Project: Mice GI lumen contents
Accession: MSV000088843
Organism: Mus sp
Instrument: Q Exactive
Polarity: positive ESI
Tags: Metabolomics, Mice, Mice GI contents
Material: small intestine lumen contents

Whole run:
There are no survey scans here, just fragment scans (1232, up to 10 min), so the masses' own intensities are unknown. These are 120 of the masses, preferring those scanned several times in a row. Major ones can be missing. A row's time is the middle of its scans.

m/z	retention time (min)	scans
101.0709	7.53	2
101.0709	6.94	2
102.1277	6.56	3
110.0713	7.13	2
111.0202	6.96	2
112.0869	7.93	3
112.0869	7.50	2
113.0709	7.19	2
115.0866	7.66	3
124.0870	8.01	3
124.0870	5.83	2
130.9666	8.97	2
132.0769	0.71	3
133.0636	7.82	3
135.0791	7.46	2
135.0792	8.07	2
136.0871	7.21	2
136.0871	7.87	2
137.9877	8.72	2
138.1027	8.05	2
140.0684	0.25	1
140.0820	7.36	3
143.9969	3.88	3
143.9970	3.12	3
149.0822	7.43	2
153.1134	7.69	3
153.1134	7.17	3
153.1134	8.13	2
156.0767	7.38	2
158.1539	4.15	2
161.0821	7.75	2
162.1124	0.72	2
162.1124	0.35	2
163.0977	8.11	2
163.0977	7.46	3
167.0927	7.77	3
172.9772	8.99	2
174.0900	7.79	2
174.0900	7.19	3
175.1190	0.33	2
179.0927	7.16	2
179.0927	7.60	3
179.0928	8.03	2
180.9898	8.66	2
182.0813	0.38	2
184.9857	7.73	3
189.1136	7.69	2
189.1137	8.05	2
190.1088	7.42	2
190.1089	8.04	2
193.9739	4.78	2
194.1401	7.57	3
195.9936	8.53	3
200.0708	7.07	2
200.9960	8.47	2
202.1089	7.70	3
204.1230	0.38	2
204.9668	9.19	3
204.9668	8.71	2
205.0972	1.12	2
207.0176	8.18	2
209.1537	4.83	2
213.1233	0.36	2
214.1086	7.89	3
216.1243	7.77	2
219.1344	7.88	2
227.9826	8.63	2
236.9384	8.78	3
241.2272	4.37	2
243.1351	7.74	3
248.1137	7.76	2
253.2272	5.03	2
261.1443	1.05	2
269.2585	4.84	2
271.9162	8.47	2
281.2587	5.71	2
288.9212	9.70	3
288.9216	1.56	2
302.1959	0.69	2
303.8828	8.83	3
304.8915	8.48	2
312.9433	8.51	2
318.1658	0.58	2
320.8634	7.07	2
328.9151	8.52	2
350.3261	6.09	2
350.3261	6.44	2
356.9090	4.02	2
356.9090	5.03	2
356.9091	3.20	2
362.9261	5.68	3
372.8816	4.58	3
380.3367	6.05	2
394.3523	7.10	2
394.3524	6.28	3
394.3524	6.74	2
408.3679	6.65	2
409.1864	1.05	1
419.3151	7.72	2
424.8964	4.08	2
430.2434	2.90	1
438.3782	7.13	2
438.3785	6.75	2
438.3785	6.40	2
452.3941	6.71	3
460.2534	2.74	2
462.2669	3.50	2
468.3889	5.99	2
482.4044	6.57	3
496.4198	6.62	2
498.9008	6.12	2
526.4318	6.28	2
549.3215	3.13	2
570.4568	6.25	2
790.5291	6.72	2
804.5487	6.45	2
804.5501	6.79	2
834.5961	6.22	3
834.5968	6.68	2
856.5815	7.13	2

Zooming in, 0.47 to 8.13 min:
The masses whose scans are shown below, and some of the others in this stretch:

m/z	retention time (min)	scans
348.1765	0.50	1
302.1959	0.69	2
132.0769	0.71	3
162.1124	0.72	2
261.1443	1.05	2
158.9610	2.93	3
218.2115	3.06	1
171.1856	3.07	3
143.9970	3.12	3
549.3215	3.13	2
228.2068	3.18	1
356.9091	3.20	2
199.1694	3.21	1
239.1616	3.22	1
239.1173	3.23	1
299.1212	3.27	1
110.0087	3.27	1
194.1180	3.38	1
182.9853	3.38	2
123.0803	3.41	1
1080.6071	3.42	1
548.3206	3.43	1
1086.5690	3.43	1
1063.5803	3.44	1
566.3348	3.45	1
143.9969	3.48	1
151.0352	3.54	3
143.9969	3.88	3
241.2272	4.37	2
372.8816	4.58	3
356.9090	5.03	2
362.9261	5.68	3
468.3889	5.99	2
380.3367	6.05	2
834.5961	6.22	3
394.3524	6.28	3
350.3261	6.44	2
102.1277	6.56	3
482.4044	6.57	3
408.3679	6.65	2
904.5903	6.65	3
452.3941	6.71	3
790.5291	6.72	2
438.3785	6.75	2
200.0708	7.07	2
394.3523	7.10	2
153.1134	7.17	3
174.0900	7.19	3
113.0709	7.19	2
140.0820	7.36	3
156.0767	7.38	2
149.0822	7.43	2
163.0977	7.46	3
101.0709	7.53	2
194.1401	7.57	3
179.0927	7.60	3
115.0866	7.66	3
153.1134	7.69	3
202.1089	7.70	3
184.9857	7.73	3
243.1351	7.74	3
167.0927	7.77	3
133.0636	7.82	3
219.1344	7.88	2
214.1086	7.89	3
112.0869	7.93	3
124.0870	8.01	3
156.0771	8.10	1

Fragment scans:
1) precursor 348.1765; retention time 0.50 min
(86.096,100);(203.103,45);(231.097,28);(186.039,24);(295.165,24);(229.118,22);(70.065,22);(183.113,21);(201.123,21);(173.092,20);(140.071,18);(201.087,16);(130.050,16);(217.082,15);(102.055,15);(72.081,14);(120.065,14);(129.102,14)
Tentative composition C14H26N3O7+.
Chance of each structure for C14H25N3O7 [M+H]+: 0.15 Ile-Asp-Thr, CCC(C)C(N)C(=O)NC(CC(=O)O)C(=O)NC(C(=O)O)C(C)O; 0.11 Leu-Asp-Thr, CC(C)CC(N)C(=O)NC(CC(=O)O)C(=O)NC(C(=O)O)C(C)O; 0.06 Leu-Ser-Glu, CC(C)CC(N)C(=O)NC(CO)C(=O)NC(CCC(=O)O)C(=O)O; 0.06 Asp-Ile-Thr, CCC(C)C(NC(=O)C(N)CC(=O)O)C(=O)NC(C(=O)O)C(C)O; 0.06 Ile-Glu-Ser, CCC(C)C(N)C(=O)NC(CCC(=O)O)C(=O)NC(CO)C(=O)O; 0.56 something else
Peak formulas, by exact mass: 70.065: C4H8N+; 72.081: C4H10N+; 86.096: C5H12N+; 102.055: C4H8NO2+; 120.065: C4H10NO3+; 129.102: C6H13N2O+; 130.050: C5H8NO3+; 140.071: C7H10NO2+; 173.092: C7H13N2O3+ (loss of C7H13NO4); 183.113: C9H15N2O2+ (loss of C5H11NO5); 186.039: C7H8NO5+ (loss of C7H18N2O2); 201.087: C8H13N2O4+ (loss of C6H13NO3); 201.123: C9H17N2O3+ (loss of C5H9NO4); 203.103: C8H15N2O4+ (loss of C6H11NO3); 217.082: C8H13N2O5+ (loss of C6H13NO2); 229.118: C10H17N2O4+ (loss of C4H9NO3); 231.097: C9H15N2O5+ (loss of C5H11NO2)

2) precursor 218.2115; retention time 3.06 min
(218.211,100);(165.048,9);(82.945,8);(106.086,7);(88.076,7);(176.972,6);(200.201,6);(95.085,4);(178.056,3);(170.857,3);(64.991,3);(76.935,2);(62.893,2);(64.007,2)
Composition C12H28NO2+; not identified further.

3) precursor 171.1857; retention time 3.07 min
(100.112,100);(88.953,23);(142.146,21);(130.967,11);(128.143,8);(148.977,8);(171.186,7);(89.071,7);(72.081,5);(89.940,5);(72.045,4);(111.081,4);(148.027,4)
Ion C10H23N2+, likely [M+H]+ of C10H22N2; structure open.
Chance of each structure for C10H22N2 [M+H]+: 0.17 N,N,N',N'-tetraethylethene-1,2-diamine, CCN(C=CN(CC)CC)CC; 0.83 something else
Peak formulas, by exact mass: 72.081: C4H10N+ (loss of C6H13N); 100.112: C6H14N+ (loss of C4H9N); 128.143: C8H18N+ (loss of C2H5N); 171.186: C10H23N2+ precursor

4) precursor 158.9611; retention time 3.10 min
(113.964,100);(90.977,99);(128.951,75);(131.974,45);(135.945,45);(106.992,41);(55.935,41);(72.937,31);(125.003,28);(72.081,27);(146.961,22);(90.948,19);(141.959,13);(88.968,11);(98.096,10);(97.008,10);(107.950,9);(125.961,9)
Reads as inorganic or metal-containing ion.

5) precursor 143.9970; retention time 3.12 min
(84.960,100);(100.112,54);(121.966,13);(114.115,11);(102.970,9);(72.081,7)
Reads as inorganic or metal-containing ion. This scan alone may not settle the call.

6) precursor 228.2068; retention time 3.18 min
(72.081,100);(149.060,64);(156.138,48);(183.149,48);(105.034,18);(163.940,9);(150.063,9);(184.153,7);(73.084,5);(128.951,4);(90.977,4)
Tentative composition C12H26N3O+. This spectrum alone may not be enough to confirm it.
Peak formulas, by exact mass: 72.081: C4H10N+ (loss of C8H16N2O); 105.034: C7H5O+; 156.138: C9H18NO+ (loss of C3H8N2); 183.149: C10H19N2O+ (loss of C2H7N)

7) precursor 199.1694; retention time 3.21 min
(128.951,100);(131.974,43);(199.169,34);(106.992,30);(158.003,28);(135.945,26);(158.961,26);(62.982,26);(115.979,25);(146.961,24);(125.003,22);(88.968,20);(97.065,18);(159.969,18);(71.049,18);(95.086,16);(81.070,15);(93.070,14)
Ion C12H23O2+, likely [M+H]+ of C12H22O2; structure open. Much of the strong signal is not assigned to this ion.

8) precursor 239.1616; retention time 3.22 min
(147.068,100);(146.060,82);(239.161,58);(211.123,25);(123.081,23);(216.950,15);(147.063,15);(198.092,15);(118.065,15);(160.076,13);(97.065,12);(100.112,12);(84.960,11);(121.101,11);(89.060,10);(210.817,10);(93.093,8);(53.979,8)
Low-mass fragments fit 100.112 C6H14N+, 89.060 C4H9O2+. Formula: undetermined. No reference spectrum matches.

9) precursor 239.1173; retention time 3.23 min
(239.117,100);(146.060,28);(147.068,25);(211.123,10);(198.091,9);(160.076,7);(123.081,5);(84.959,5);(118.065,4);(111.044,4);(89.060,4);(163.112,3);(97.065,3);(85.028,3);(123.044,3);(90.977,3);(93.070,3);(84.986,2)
Composition C15H15N2O+; not identified further. This scan alone may not settle the call.
Peak formulas, by exact mass: 93.070: C7H9+ (loss of C8H6N2O); 97.065: C6H9O+ (loss of C9H6N2); 118.065: C8H8N+ (loss of C7H7NO); 123.081: C8H11O+ (loss of C7H4N2); 146.060: C9H8NO+ (loss of C6H7N); 147.068: C9H9NO+•; 160.076: C10H10NO+ (loss of C5H5N); 198.091: C13H12NO+ (loss of C2H3N); 211.123: C14H15N2+ (loss of CO); 239.117: C15H15N2O+ precursor

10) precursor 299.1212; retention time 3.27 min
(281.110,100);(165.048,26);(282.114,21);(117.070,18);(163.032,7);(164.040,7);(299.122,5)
[M+H]+ of C17H18N2OS; best candidate, uncertain: Cc1ccc2nc(SCC(C)(O)c3ccccc3)[nH]c2c1. Likely class: Benzimidazoles.
Chance of each structure for C17H18N2OS [M+H]+: 0.61 Cc1ccc2nc(SCC(C)(O)c3ccccc3)[nH]c2c1; 0.39 something else
Peak formulas, by exact mass: 117.070: C9H9+ (loss of C8H10N2OS); 163.032: C8H7N2S+ (loss of C9H12O); 165.048: C8H9N2S+ (loss of C9H10O); 281.110: C17H17N2S+ (loss of H2O); 299.122: C17H19N2OS+ precursor

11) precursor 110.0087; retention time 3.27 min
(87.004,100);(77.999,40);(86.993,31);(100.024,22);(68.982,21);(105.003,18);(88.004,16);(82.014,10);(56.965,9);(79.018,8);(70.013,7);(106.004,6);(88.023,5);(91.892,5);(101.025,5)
Probably not a sample metabolite as such: magnesium adduct ion, MgC3H4NO2+.

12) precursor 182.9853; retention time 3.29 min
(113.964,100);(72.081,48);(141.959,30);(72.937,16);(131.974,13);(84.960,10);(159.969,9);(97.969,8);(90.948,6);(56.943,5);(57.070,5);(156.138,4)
Probably not a sample metabolite as such: iron adduct ion, FeC5H7N2O2+.

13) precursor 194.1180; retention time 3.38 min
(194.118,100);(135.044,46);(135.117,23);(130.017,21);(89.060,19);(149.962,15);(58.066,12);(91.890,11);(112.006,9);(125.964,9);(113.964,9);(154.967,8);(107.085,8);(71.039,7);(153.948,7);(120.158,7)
Composition C11H16NO2+; not identified further. This scan alone may not settle the call.
Chance of each structure: 0.20 (3-carboxyphenyl)methyl-trimethylazanium, C[N+](C)(C)Cc1cccc(C(=O)O)c1 as [M]+; 0.15 (4-carboxyphenyl)methyl-trimethylazanium, C[N+](C)(C)Cc1ccc(C(=O)O)cc1 as [M]+; 0.10 1,3-Benzodioxolylbutanamine, CCC(N)Cc1ccc2c(c1)OCO2 as [M+H]+; 0.55 something else
Peak formulas, by exact mass: 58.066: C3H8N+ (loss of C8H8O2); 107.085: C8H11+ (loss of C3H5NO2); 135.044: C8H7O2+ (loss of C3H9N); 135.117: C10H15+ (loss of CHNO2); 194.118: C11H16NO2+ precursor

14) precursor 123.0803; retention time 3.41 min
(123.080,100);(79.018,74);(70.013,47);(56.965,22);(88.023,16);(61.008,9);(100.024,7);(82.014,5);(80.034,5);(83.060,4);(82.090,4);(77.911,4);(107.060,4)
Ion C8H11O+, likely [M+H]+ of C8H10O; structure open.

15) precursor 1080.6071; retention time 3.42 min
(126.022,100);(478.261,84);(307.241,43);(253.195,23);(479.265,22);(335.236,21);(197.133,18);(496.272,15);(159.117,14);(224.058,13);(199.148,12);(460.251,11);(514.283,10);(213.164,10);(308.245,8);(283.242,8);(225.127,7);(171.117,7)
Tentative composition C52H94N3O16S2+. Likely class: Steroids and steroid derivatives. This ion alone may not settle the call.
Peak formulas, by exact mass: 126.022: C2H8NO3S+; 159.117: C12H15+; 171.117: C13H15+; 197.133: C15H17+; 199.148: C15H19+; 213.164: C16H21+; 224.058: C7H14NO5S+; 253.195: C19H25+; 283.242: C21H31+

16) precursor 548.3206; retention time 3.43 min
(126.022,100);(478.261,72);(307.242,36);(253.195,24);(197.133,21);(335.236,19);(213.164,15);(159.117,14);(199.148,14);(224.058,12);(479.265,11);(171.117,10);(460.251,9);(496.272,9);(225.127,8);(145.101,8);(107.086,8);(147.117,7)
Low-mass fragments fit 171.117 C13H15+, 159.117 C12H15+, 147.117 C11H15+, 145.101 C11H13+, 107.086 C8H11+. Formula: undetermined. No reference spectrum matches.

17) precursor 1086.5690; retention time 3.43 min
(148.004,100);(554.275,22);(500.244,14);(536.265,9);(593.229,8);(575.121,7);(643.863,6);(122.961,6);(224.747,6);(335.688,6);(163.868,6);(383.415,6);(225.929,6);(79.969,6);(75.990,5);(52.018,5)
Tentative composition C52H90N2NaO16S2+. The selected precursor is its M+1 isotope peak.

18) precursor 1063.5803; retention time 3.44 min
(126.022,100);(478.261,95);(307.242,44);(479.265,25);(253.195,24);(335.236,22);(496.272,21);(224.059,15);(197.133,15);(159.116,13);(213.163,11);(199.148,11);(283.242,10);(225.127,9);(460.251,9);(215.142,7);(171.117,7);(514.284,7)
Tentative composition C52H91N2O16S2+. Likely class: Steroids and steroid derivatives.
Peak formulas, by exact mass: 126.022: C2H8NO3S+; 159.116: C12H15+; 171.117: C13H15+; 197.133: C15H17+; 199.148: C15H19+; 213.163: C16H21+; 215.142: C15H19O+; 224.059: C7H14NO5S+; 253.195: C19H25+; 283.242: C21H31+; 460.251: C26H38NO4S+; 478.261: C26H40NO5S+

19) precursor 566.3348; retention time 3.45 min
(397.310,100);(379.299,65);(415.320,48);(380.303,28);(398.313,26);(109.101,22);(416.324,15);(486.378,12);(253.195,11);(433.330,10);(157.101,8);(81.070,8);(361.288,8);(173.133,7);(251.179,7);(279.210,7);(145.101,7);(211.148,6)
Tentative composition C27H52NO9S+.

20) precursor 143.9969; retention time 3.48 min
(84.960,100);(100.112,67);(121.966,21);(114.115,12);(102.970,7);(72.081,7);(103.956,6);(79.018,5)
Reads as inorganic or metal-containing ion. This scan alone may not settle the call.

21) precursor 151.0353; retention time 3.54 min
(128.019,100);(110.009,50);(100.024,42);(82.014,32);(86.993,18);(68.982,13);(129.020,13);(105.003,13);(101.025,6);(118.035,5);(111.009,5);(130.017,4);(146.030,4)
Probably not a sample metabolite as such: magnesium adduct ion, MgC5H7N2O2+.

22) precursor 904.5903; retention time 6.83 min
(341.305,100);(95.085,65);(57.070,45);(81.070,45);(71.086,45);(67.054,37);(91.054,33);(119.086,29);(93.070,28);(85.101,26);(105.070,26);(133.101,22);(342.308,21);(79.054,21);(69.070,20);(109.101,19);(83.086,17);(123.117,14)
A weak lead: PI 38:4, C47H83O13P, [M+NH4]+.
Peak formulas, by exact mass: 57.070: C4H9+; 67.054: C5H7+; 69.070: C5H9+; 71.086: C5H11+; 79.054: C6H7+; 81.070: C6H9+; 83.086: C6H11+; 85.101: C6H13+; 91.054: C7H7+; 93.070: C7H9+; 95.085: C7H11+; 105.070: C8H9+; 109.101: C8H13+; 119.086: C9H11+; 123.117: C9H15+; 133.101: C10H13+; 341.305: C21H41O3+

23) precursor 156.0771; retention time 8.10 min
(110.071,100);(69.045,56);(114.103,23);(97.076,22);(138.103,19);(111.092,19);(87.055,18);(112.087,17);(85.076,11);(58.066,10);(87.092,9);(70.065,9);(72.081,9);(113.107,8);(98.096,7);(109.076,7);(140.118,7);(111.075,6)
[M+H]+ of C6H9N3O2; best candidate, uncertain: histidine, NC(Cc1c[nH]cn1)C(=O)O.
Chance of each structure for C6H9N3O2 [M+H]+: 0.63 histidine, NC(Cc1c[nH]cn1)C(=O)O; 0.37 something else
Peak formulas, by exact mass: 58.066: C3H8N+ (loss of C3H2N2O2); 69.045: C3H5N2+ (loss of C3H5NO2); 70.065: C4H8N+ (loss of C2H2N2O2); 72.081: C4H10N+ (loss of C2N2O2); 85.076: C4H9N2+ (loss of C2HNO2); 87.055: C3H7N2O+ (loss of C3H3NO); 97.076: C5H9N2+ (loss of CHNO2); 110.071: C5H8N3+ (loss of CH2O2); 112.087: C5H10N3+ (loss of CO2)

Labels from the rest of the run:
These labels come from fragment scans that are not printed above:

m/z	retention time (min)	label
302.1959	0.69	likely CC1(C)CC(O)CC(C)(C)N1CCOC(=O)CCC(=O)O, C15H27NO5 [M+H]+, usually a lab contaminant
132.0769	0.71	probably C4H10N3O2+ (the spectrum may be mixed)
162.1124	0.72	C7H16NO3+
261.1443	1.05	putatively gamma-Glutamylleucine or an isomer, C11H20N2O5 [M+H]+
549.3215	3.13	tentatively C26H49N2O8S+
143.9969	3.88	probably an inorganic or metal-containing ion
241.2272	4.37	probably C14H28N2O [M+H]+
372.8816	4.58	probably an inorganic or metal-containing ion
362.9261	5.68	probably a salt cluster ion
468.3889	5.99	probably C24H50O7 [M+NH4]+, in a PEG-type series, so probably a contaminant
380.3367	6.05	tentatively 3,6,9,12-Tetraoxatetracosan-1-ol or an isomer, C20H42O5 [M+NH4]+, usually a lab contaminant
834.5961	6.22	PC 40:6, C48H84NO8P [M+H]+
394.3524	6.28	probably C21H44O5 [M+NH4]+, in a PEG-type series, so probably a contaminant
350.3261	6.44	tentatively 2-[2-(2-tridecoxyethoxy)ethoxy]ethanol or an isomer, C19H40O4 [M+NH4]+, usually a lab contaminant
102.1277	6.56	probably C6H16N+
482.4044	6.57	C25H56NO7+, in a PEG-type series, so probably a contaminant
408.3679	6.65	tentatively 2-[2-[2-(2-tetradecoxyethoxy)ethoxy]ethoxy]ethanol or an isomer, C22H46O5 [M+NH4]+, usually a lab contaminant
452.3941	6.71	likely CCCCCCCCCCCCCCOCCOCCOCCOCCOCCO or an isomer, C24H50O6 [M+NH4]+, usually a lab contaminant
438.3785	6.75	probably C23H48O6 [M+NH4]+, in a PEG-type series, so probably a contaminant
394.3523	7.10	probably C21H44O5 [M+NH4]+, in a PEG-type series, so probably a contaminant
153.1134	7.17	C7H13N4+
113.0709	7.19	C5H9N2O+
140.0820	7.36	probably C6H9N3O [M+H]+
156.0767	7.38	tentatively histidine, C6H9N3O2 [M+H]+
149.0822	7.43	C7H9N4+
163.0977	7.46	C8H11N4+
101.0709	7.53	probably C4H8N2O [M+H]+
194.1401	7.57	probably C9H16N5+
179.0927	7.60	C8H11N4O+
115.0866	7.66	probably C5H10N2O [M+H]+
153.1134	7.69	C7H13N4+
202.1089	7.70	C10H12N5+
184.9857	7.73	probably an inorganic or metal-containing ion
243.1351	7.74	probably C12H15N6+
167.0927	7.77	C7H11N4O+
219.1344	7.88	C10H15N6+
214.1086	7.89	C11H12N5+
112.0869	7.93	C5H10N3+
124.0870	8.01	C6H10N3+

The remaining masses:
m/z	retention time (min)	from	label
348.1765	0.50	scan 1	tentatively C14H26N3O7+
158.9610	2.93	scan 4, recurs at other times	probably an inorganic or metal-containing ion (perhaps background, or a peak's tail)
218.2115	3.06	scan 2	probably C12H28NO2+
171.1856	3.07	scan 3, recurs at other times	probably C10H22N2 [M+H]+ (perhaps background, or a peak's tail)
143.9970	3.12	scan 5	probably an inorganic or metal-containing ion
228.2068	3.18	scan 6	tentatively C12H26N3O+
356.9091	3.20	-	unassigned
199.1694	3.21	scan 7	probably C12H22O2 [M+H]+ (the spectrum may be mixed)
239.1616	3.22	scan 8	unassigned
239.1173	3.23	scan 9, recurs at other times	probably C15H15N2O+ (perhaps background, or a peak's tail)
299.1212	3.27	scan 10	tentatively Cc1ccc2nc(SCC(C)(O)c3ccccc3)[nH]c2c1, C17H18N2OS [M+H]+
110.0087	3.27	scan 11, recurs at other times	probably a magnesium adduct ion (perhaps background, or a peak's tail)
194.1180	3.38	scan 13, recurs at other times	probably C11H16NO2+ (perhaps background, or a peak's tail)
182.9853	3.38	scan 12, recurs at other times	probably an iron adduct ion (perhaps background, or a peak's tail)
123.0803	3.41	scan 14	probably C8H10O [M+H]+
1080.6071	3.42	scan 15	tentatively C52H94N3O16S2+
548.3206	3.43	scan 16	unassigned
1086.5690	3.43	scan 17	perhaps an isotope peak of C52H90N2NaO16S2+
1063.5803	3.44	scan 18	tentatively C52H91N2O16S2+
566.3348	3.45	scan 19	tentatively C27H52NO9S+
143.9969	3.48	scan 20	probably an inorganic or metal-containing ion
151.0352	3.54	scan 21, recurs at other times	probably a magnesium adduct ion (perhaps background, or a peak's tail)
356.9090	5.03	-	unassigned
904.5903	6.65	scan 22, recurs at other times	tentatively PI 38:4, C47H83O13P [M+NH4]+ (perhaps background, or a peak's tail)
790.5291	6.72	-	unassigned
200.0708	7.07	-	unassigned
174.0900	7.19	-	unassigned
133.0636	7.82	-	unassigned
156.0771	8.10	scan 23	tentatively histidine, C6H9N3O2 [M+H]+